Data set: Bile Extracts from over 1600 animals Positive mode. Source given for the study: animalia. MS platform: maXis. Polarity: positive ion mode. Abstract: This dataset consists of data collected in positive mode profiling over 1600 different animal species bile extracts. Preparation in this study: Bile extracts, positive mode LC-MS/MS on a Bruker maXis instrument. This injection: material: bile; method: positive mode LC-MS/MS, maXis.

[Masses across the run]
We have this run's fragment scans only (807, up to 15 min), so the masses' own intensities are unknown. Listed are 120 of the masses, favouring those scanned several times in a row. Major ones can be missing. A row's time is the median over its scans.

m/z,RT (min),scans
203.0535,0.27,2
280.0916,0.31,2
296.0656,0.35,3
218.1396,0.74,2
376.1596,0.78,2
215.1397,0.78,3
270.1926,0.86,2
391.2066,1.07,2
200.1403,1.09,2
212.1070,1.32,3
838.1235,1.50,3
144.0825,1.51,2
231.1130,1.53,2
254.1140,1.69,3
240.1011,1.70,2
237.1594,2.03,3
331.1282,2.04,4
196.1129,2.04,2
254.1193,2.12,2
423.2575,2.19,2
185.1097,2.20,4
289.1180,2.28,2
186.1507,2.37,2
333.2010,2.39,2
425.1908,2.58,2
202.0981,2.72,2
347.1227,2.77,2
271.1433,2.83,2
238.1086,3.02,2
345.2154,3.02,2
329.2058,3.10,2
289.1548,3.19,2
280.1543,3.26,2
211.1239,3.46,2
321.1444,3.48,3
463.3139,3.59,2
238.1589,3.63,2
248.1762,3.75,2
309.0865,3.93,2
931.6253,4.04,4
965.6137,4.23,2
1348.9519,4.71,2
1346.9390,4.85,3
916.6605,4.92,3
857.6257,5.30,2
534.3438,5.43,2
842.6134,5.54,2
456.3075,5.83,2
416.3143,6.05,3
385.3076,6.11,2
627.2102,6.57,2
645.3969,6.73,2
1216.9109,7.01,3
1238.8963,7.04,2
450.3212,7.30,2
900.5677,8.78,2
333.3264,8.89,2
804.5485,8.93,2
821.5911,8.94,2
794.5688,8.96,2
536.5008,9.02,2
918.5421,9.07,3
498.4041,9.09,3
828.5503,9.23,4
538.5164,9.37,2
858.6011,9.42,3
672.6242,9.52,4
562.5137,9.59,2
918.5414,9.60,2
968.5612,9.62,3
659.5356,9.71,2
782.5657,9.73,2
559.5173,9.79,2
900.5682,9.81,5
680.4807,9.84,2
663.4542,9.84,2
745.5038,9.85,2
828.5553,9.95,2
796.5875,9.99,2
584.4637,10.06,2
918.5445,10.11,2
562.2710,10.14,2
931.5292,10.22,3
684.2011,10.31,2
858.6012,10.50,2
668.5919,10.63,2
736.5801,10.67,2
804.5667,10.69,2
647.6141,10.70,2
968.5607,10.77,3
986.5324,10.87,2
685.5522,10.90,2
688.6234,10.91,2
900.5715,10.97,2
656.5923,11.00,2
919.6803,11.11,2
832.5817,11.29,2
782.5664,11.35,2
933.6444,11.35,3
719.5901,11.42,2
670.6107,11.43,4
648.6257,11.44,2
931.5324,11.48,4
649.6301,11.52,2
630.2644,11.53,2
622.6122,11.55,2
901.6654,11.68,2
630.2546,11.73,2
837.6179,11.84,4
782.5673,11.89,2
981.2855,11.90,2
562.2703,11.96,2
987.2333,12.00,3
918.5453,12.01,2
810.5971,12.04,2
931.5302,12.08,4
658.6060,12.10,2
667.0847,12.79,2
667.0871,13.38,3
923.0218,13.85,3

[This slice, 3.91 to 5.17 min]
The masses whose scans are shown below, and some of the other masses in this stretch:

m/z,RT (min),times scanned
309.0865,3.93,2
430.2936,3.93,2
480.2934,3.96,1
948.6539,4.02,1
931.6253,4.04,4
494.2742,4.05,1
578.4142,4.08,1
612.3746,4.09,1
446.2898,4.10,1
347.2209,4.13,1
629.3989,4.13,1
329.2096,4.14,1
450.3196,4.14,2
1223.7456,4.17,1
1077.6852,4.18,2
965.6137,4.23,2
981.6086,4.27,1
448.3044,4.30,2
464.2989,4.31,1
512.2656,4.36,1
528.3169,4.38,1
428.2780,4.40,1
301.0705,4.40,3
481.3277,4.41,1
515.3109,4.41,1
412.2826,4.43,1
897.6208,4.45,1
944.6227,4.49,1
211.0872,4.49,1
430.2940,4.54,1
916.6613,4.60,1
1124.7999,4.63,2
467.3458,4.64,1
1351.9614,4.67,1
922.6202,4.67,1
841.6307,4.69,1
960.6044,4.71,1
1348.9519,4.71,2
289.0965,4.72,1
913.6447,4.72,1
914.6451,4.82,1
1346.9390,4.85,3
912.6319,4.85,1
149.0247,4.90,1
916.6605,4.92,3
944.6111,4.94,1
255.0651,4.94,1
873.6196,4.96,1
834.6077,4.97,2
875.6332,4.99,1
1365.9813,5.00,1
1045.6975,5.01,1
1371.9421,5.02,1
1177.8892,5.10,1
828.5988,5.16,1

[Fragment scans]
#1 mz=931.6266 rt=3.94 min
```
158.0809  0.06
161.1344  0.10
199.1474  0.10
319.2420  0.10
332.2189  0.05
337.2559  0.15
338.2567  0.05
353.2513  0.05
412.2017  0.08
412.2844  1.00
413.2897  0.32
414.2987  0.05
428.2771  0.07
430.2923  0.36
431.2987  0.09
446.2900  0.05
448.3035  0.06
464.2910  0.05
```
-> The ion is C52H87N2O12+. Estimated probability 1.00.
Annotated peaks:
- 158.0809 C7H12NO3+
- 161.1344 C12H17+
- 199.1474 C15H19+
- 337.2559 C24H33O+
- 353.2513 C24H33O2+
- 448.3035 C33H38N+

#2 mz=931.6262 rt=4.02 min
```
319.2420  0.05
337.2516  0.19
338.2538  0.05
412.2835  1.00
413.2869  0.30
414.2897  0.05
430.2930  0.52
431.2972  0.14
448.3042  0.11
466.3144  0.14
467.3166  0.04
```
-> The ion is C52H87N2O12+. Estimated probability 1.00.
Annotated peaks:
- 466.3144 C33H40NO+

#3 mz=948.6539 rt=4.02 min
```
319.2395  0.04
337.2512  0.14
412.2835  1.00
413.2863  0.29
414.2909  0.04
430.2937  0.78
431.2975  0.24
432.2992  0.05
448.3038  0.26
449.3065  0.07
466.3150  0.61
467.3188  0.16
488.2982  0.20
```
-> Tentative composition C52H90N3O12+. Another ion of the same compound would help confirm this. Estimated probability 0.81.
Annotated peaks:
- 319.2395 C19H31N2O2+
- 337.2512 C19H33N2O3+

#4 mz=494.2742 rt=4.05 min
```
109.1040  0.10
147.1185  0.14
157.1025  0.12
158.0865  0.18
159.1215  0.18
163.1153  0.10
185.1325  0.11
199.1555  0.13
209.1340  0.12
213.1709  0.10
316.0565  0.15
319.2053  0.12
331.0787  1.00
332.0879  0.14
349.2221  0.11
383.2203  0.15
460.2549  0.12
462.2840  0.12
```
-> By mass alone: 157.1025 C12H13+, 147.1185 C11H15+. Formula: undetermined. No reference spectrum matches.

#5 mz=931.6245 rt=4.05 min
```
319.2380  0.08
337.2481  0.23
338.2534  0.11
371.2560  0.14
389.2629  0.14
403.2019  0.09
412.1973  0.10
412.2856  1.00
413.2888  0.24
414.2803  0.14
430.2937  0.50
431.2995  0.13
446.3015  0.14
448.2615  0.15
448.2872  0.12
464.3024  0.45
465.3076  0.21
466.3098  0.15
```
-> The ion is C52H87N2O12+. Estimated probability 1.00. Likely class: Steroids and steroid derivatives.
Annotated peaks:
- 319.2380 C19H31N2O2+
- 371.2560 C19H35N2O5+
- 389.2629 C26H33N2O+
- 403.2019 C25H27N2O3+
- 412.1973 C20H30NO8+
- 412.2856 C26H38NO3+
- 414.2803 C29H36NO+
- 448.2872 C29H38NO3+
- 464.3024 C26H42NO6+

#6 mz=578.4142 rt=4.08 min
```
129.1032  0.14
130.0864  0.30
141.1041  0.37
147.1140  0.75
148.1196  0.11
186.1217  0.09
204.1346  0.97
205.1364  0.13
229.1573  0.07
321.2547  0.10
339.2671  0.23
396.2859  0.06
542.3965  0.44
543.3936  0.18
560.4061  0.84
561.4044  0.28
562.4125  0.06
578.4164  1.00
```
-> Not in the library, but it fragments like Lys-DCA (CC(CCC(=O)NC(CCCCN)C(=O)O)C1CCC2C3CCC4CC(O)CCC4(C)C3CC(O)C12C) offset by +57.0215 = +C2H3NO. Formula C32H55N3O6, [M+H]+. The formula is firmer than the structure.
Annotated peaks:
- 129.1032 C6H13N2O+
- 130.0864 C6H12NO2+
- 141.1041 C7H13N2O+
- 147.1140 C6H15N2O2+
- 204.1346 C8H18N3O3+
- 229.1573 C11H21N2O3+
- 396.2859 C21H38N3O4+
- 542.3965 C32H52N3O4+
- 560.4061 C32H54N3O5+
- 578.4164 precursor

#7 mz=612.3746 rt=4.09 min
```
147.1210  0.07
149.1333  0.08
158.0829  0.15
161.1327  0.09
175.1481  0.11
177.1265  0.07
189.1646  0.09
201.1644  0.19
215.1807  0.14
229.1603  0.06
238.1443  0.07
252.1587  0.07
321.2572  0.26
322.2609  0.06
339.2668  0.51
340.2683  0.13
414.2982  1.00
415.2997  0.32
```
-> Ion C32H54NO10+, likely [M+H]+ of C32H53NO10; structure open. Estimated probability 0.93.
Annotated peaks:
- 149.1333 C11H17+
- 158.0829 C7H12NO3+
- 161.1327 C12H17+
- 175.1481 C13H19+
- 189.1646 C14H21+
- 201.1644 C15H21+
- 215.1807 C16H23+
- 229.1603 C16H21O+
- 238.1443 C13H20NO3+
- 321.2572 C24H33+
Structure candidates for C32H53NO10 [M+H]+, most likely first:
- CC(CCC(=O)NCC(=O)O)C1CCC2C3C(O)CC4CC(OC5OC(CO)C(O)C(O)C5O)CCC4(C)C3CCC12C (in silico) (0.11)
- CC(CCC(=O)NCC(=O)O)C1CCC2C3CCC4CC(OC5OC(CO)C(O)C(O)C5O)CCC4(C)C3CC(O)C12C (0.06)
- other (0.83)

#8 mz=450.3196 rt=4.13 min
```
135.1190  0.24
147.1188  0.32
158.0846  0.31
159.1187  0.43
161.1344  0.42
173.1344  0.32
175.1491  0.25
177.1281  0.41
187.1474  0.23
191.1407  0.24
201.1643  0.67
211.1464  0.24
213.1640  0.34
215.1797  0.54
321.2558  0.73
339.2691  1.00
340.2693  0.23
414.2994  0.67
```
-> The ion is C26H44NO5+. Estimated probability 1.00.
Annotated peaks:
- 147.1188 C11H15+
- 159.1187 C12H15+
- 161.1344 C12H17+
- 173.1344 C13H17+
- 175.1491 C13H19+
- 177.1281 C12H17O+
- 187.1474 C14H19+
- 201.1643 C15H21+
- 213.1640 C16H21+
- 215.1797 C16H23+
- 339.2691 C24H35O+
- 414.2994 C26H40NO3+

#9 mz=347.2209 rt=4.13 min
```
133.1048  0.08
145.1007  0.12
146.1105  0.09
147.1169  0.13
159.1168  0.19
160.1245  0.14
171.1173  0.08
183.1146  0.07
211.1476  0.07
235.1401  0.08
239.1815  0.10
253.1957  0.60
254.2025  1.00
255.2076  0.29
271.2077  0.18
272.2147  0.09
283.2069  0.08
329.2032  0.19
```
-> Ranked ion formulas (unconfirmed): C21H31O4+ 0.68. Top candidate: [M+H]+ of C21H30O4. If C21H31O4+: peaks explained: 283.2069 C20H27O+, 271.2077 C19H27O+, 253.1957 C19H25+, 239.1815 C18H23+, 211.1476 C16H19+, 171.1173 C13H15+, 159.1168 C12H15+, 147.1169 C11H15+, 145.1007 C11H13+. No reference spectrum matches.

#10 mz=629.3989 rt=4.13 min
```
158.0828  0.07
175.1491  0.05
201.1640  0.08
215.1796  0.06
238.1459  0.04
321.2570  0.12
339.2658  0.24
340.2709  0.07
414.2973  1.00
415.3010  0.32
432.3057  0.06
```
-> Comes out with scan 7, and together they fit one molecule, C32H53NO10, as [M+H]+ there and [M+NH4]+ here. That would make the ion C32H57N2O10+.
Annotated peaks:
- 158.0828 C7H12NO3+
- 175.1491 C13H19+
- 201.1640 C15H21+
- 215.1796 C16H23+
- 238.1459 C13H20NO3+
- 339.2658 C19H35N2O3+
Structure candidates for C32H53NO10 [M+NH4]+, most likely first:
- CC(CCC(=O)NCC(=O)O)C1CCC2C3C(O)CC4CC(OC5OC(CO)C(O)C(O)C5O)CCC4(C)C3CCC12C (in silico) (0.08)
- CC(CCC(=O)NCC(=O)O)C1CCC2C3CCC4CC(OC5OC(CO)C(O)C(O)C5O)CCC4(C)C3CC(O)C12C (0.03)
- CC(CCC(=O)NCC(=O)O)C1CCC2C3C(OC4OC(CO)C(O)C(O)C4O)CC4CC(O)CCC4(C)C3CCC12C (in silico) (0.03)
- other (0.86)

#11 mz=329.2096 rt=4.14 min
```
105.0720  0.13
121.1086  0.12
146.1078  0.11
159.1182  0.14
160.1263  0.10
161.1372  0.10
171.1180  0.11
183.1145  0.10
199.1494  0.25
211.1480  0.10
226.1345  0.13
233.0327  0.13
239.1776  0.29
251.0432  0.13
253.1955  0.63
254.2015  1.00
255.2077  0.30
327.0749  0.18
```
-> Tentative composition C21H29O3+.

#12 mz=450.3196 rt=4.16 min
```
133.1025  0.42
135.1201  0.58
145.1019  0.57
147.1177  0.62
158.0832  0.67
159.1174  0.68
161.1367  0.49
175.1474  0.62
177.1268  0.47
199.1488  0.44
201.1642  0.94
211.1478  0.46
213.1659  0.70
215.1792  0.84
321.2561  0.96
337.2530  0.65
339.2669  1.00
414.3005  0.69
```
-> The ion is C26H44NO5+. Estimated probability 0.98. Likely class: Steroids and steroid derivatives. A better scan would help confirm this.
Annotated peaks:
- 133.1025 C10H13+
- 145.1019 C11H13+
- 147.1177 C11H15+
- 158.0832 C7H12NO3+
- 159.1174 C12H15+
- 177.1268 C12H17O+
- 199.1488 C15H19+
- 201.1642 C15H21+
- 211.1478 C16H19+
- 213.1659 C16H21+
- 215.1792 C16H23+
- 337.2530 C24H33O+
- 414.3005 C26H40NO3+

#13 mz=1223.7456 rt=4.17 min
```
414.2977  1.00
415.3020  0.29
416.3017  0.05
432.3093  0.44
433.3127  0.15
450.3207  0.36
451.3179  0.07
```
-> Appears at about the same time as scan 7, and together they fit one molecule, C32H53NO10, as [M+H]+ there and [2M+H]+ here. That would make the ion C64H107N2O20+.
Annotated peaks:
- 451.3179 C25H43N2O5+

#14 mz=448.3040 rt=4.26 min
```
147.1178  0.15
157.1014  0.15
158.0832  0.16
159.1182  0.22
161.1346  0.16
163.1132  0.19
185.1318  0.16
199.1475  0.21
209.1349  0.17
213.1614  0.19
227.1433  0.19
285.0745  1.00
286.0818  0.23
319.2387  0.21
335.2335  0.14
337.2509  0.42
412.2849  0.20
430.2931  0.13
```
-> The ion is C26H42NO5+. Estimated probability 0.97. Likely class: Steroids and steroid derivatives.
Annotated peaks:
- 147.1178 C11H15+
- 157.1014 C12H13+
- 158.0832 C7H12NO3+
- 159.1182 C12H15+
- 161.1346 C12H17+
- 163.1132 C11H15O+
- 185.1318 C14H17+
- 199.1475 C15H19+
- 209.1349 C16H17+
- 227.1433 C16H19O+
- 412.2849 C26H38NO3+

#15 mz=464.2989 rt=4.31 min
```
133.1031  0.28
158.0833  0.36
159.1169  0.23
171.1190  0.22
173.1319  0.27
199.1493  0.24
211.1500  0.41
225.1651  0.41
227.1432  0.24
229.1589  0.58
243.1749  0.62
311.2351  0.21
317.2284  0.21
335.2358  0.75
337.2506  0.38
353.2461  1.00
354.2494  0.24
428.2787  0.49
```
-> Ion C26H42NO6+, likely [M+H]+ of C26H41NO6; structure open. Estimated probability 0.88. Likely class: Steroids and steroid derivatives.
Annotated peaks:
- 133.1031 C10H13+
- 158.0833 C7H12NO3+
- 159.1169 C12H15+
- 171.1190 C13H15+
- 173.1319 C13H17+
- 199.1493 C15H19+
- 211.1500 C16H19+
- 225.1651 C17H21+
- 227.1432 C16H19O+
- 229.1589 C16H21O+
- 243.1749 C17H23O+
- 317.2284 C24H29+
- 335.2358 C24H31O+
- 428.2787 C26H38NO4+
Structure candidates for C26H41NO6 [M+H]+, most likely first:
- CC(CCC(=O)NCC(=O)O)C1CCC2C3C(O)CC4CC(=O)CCC4(C)C3CC(O)C12C (in silico) (0.13)
- other (0.87)

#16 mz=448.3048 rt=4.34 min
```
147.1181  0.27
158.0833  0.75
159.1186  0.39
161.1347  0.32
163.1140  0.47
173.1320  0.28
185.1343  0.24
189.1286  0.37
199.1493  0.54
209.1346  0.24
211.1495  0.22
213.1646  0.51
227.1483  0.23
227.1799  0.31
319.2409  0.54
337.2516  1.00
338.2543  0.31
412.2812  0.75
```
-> Level 2: glycocholic acid | C26H43NO6 | [M+H-H2O]+ | CC12C(O)CC3C(C(O)CC4CC(O)CCC43C)C1CCC2C(C)CCC(=O)NCC(=O)O Ambiguous: glycohyocholic acid (CC(CCC(=O)NCC(=O)O)C1CCC2C3C(O)C(O)C4CC(O)CCC4(C)C3CCC12C) fits too.
Annotated peaks:
- 147.1181 C11H15+
- 158.0833 C7H12NO3+
- 159.1186 C12H15+
- 173.1320 C13H17+
- 185.1343 C14H17+
- 189.1286 C13H17O+
- 199.1493 C15H19+
- 209.1346 C16H17+
- 211.1495 C16H19+
- 213.1646 C16H21+
- 227.1799 C17H23+
- 319.2409 C24H31+
- 337.2516 C24H33O+

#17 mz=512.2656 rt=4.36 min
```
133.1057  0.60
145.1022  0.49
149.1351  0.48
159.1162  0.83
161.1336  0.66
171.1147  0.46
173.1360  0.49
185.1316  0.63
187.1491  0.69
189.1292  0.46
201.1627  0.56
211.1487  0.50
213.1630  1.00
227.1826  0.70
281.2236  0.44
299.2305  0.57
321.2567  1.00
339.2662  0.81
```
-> Tentative composition C26H42NO7S+. Estimated probability 0.67. Likely class: Steroids and steroid derivatives.
Annotated peaks:
- 133.1057 C7H17S+
- 145.1022 C11H13+
- 159.1162 C12H15+
- 161.1336 C12H17+
- 173.1360 C10H21S+
- 187.1491 C14H19+
- 189.1292 C13H17O+
- 211.1487 C16H19+
- 213.1630 C16H21+
- 227.1826 C14H27S+
- 321.2567 C24H33+
Structure candidates for C26H41NO7S [M+H]+, most likely first:
- CC(CCC(=O)NCC(=O)O)C1CCC2C3CC=C4CC(OS(=O)(=O)O)CCC4(C)C3CCC12C (0.13)
- other (0.87)

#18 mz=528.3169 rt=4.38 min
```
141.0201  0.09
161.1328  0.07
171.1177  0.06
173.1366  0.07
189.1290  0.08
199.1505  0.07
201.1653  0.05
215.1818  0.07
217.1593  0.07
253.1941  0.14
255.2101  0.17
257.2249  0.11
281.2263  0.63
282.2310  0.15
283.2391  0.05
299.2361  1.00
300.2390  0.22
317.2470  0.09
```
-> Ion C27H46NO9+, likely [M+NH4]+ of C27H42O9; structure open. Estimated probability 0.92. Likely class: Steroids and steroid derivatives.
Annotated peaks:
- 141.0201 C6H5O4+
- 161.1328 C12H17+
- 171.1177 C13H15+
- 189.1290 C13H17O+
- 199.1505 C15H19+
- 201.1653 C15H21+
- 215.1818 C16H23+
- 217.1593 C15H21O+
- 255.2101 C19H27+
- 281.2263 C21H29+
- 299.2361 C21H31O+
- 317.2470 C21H33O2+

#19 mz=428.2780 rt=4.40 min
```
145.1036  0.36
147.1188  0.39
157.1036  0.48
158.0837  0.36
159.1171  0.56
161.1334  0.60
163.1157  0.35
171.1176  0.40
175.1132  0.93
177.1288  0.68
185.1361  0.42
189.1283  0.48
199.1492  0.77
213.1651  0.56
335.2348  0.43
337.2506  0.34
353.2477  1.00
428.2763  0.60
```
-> Neutral losses: C2H5NO2 to 353.2477. By mass alone: 171.1176 C13H15+, 161.1334 C12H17+. Formula: undetermined. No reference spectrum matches.

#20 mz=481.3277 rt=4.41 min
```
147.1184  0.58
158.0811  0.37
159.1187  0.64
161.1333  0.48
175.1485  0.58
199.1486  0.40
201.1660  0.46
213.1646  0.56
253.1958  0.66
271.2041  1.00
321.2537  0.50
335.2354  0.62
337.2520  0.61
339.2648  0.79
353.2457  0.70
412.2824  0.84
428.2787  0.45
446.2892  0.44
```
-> By mass alone: 161.1333 C12H17+, 159.1187 C12H15+, 147.1184 C11H15+. Ranked ion formulas (unconfirmed): C26H45N2O6+ 0.13. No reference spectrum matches.

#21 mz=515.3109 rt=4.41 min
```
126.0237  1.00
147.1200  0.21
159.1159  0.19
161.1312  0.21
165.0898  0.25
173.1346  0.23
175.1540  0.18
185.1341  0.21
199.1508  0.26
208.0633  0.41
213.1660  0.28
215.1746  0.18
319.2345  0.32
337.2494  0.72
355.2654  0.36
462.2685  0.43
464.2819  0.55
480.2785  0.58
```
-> Tentative composition C26H47N2O6S+. Estimated probability 0.77. Likely class: Steroids and steroid derivatives.
Annotated peaks:
- 126.0237 C2H8NO3S+
- 147.1200 C8H19S+
- 173.1346 C13H17+
- 185.1341 C14H17+
- 213.1660 C16H21+
- 215.1746 C11H23N2O2+
- 337.2494 C19H33N2O3+
- 462.2685 C26H40NO4S+
- 480.2785 C26H42NO5S+

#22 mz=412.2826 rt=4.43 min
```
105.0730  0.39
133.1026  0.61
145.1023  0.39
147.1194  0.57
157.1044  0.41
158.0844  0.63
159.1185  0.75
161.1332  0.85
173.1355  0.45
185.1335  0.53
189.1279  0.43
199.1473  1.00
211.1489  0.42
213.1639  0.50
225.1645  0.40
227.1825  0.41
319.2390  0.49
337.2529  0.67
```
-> Ion C26H38NO3+, likely [M+H-2H2O]+ of C26H41NO5; structure open. Estimated probability 0.88.
Annotated peaks:
- 133.1026 C10H13+
- 145.1023 C11H13+
- 159.1185 C12H15+
- 161.1332 C12H17+
- 185.1335 C14H17+
- 189.1279 C13H17O+
- 211.1489 C16H19+
- 213.1639 C16H21+
- 225.1645 C17H21+
- 227.1825 C17H23+
- 337.2529 C24H33O+

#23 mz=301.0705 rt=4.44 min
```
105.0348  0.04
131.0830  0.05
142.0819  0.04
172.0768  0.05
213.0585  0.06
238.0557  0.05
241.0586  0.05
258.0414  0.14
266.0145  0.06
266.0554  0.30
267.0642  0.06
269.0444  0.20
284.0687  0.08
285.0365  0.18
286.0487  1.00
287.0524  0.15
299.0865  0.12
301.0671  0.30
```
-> The ion is C16H13O6+. Estimated probability 1.00. Likely class: Flavonoids.
Annotated peaks:
- 105.0348 C7H5O+
- 269.0444 C15H9O5+

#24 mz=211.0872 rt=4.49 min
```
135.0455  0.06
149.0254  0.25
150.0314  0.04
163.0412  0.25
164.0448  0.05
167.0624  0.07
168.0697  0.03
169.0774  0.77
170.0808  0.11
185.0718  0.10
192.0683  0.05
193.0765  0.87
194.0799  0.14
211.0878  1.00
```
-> [M+H]+ of C13H10N2O. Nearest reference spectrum 1-acetyl beta carboline, CC(=O)c1nccc2c1[nH]c1ccccc12; the fit is partial, so an isomer is as likely. Compound class: Alkaloids and derivatives / Harmala alkaloids.
Annotated peaks:
- 167.0624 C11H7N2+
- 169.0774 C11H9N2+
- 185.0718 C11H9N2O+
- 193.0765 C13H9N2+
- 211.0878 precursor

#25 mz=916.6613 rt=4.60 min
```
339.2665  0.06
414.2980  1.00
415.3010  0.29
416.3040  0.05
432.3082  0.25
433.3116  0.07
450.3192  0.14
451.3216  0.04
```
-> The ion is C52H90N3O10+. Another ion of the same compound would help confirm this. Estimated probability 0.92.
Annotated peaks:
- 339.2665 C19H35N2O3+
- 414.2980 C21H40N3O5+
- 432.3082 C21H42N3O6+

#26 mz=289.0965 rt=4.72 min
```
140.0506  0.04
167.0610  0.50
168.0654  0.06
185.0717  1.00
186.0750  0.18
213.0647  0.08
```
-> Tentatively Eudistomin y1, O=C(c1ccc(O)cc1)c1nccc2c1[nH]c1ccccc12 (C18H12N2O2, [M+H]+). Estimated probability 0.51.
Annotated peaks:
- 140.0506 C10H6N+
- 167.0610 C11H7N2+
- 185.0717 C11H9N2O+
Structure candidates for C18H12N2O2 [M+H]+, most likely first:
- Eudistomin y1, O=C(c1ccc(O)cc1)c1nccc2c1[nH]c1ccccc12 (0.51)
- other (0.49)

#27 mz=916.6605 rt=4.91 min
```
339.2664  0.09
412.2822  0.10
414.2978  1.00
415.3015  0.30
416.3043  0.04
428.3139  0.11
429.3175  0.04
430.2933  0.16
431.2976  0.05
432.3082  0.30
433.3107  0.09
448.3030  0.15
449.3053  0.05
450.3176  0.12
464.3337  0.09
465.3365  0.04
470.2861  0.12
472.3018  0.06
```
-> The ion is C52H90N3O10+. Another ion of the same compound would help confirm this. Estimated probability 0.93.
Annotated peaks:
- 339.2664 C19H35N2O3+
- 412.2822 C21H38N3O5+
- 414.2978 C21H40N3O5+
- 428.3139 C22H42N3O5+
- 430.2933 C21H40N3O6+
- 432.3082 C21H42N3O6+

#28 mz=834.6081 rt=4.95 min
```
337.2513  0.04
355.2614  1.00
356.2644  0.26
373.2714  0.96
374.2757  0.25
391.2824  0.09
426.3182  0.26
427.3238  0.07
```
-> The ion is C48H84NO10+. Another ion of the same compound would help confirm this.

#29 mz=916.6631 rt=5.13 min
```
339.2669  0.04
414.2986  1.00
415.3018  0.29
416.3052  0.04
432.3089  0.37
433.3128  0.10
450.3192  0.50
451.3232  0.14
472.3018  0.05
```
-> The ion is C52H90N3O10+. Another ion of the same compound would help confirm this. Estimated probability 0.94.
Annotated peaks:
- 339.2669 C19H35N2O3+
- 432.3089 C21H42N3O6+

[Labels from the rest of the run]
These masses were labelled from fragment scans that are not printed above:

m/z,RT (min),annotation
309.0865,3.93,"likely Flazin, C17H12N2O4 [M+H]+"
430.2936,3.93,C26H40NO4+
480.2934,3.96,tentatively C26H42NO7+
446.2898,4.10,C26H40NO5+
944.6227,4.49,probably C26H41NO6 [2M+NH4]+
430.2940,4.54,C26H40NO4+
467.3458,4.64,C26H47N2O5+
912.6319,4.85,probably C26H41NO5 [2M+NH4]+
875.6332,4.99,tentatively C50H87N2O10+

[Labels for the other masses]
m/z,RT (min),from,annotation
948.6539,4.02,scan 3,tentatively C52H90N3O12+
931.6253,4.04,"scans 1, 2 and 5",C52H87N2O12+
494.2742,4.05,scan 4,unlabelled
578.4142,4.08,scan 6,probably C32H55N3O6 [M+H]+
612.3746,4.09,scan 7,probably C32H53NO10 [M+H]+
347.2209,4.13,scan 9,unlabelled
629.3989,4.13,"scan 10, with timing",probably [M+NH4]+ of the molecule that gives 612.3746 (C32H53NO10)
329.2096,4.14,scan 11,tentatively C21H29O3+
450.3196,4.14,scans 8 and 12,C26H44NO5+
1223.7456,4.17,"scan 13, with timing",probably [2M+H]+ of the molecule that gives 612.3746 (C32H53NO10)
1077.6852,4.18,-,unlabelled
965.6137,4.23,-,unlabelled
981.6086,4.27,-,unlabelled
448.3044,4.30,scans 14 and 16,"putatively glycocholic acid or an isomer, C26H43NO6 [M+H-H2O]+"
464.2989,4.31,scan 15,probably C26H41NO6 [M+H]+
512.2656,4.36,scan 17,tentatively C26H42NO7S+
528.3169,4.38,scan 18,probably C27H42O9 [M+NH4]+
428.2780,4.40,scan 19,unlabelled
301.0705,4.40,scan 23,C16H13O6+
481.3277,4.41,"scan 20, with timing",probably [M+NH4]+ of the molecule that gives 944.6227 (C26H41NO6)
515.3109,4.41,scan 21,tentatively C26H47N2O6S+
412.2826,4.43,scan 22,probably C26H41NO5 [M+H-2H2O]+
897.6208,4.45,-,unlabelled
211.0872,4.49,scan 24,"tentatively 1-acetyl beta carboline or an isomer, C13H10N2O [M+H]+"
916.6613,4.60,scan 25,probably C52H90N3O10+
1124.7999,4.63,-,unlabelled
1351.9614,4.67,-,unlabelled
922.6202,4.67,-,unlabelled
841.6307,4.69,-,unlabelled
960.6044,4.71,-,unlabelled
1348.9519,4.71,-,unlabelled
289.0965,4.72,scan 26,"tentatively Eudistomin y1, C18H12N2O2 [M+H]+"
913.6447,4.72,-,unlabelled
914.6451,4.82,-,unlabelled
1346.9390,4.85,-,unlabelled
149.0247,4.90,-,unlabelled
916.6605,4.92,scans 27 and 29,probably C52H90N3O10+
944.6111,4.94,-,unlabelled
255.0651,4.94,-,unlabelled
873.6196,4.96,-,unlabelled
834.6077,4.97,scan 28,probably C48H84NO10+
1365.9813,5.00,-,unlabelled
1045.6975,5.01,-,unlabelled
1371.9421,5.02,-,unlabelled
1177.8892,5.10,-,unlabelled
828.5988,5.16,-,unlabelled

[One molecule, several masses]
- At 4.09 min, 3 masses probably come from one molecule, C32H53NO10: 612.3746 [M+H]+, 629.3989 [M+NH4]+ and 1223.7456 [2M+H]+.
- At 4.49 min, 2 masses probably come from one molecule, C26H41NO6: 944.6227 [2M+NH4]+ and 481.3277 [M+NH4]+.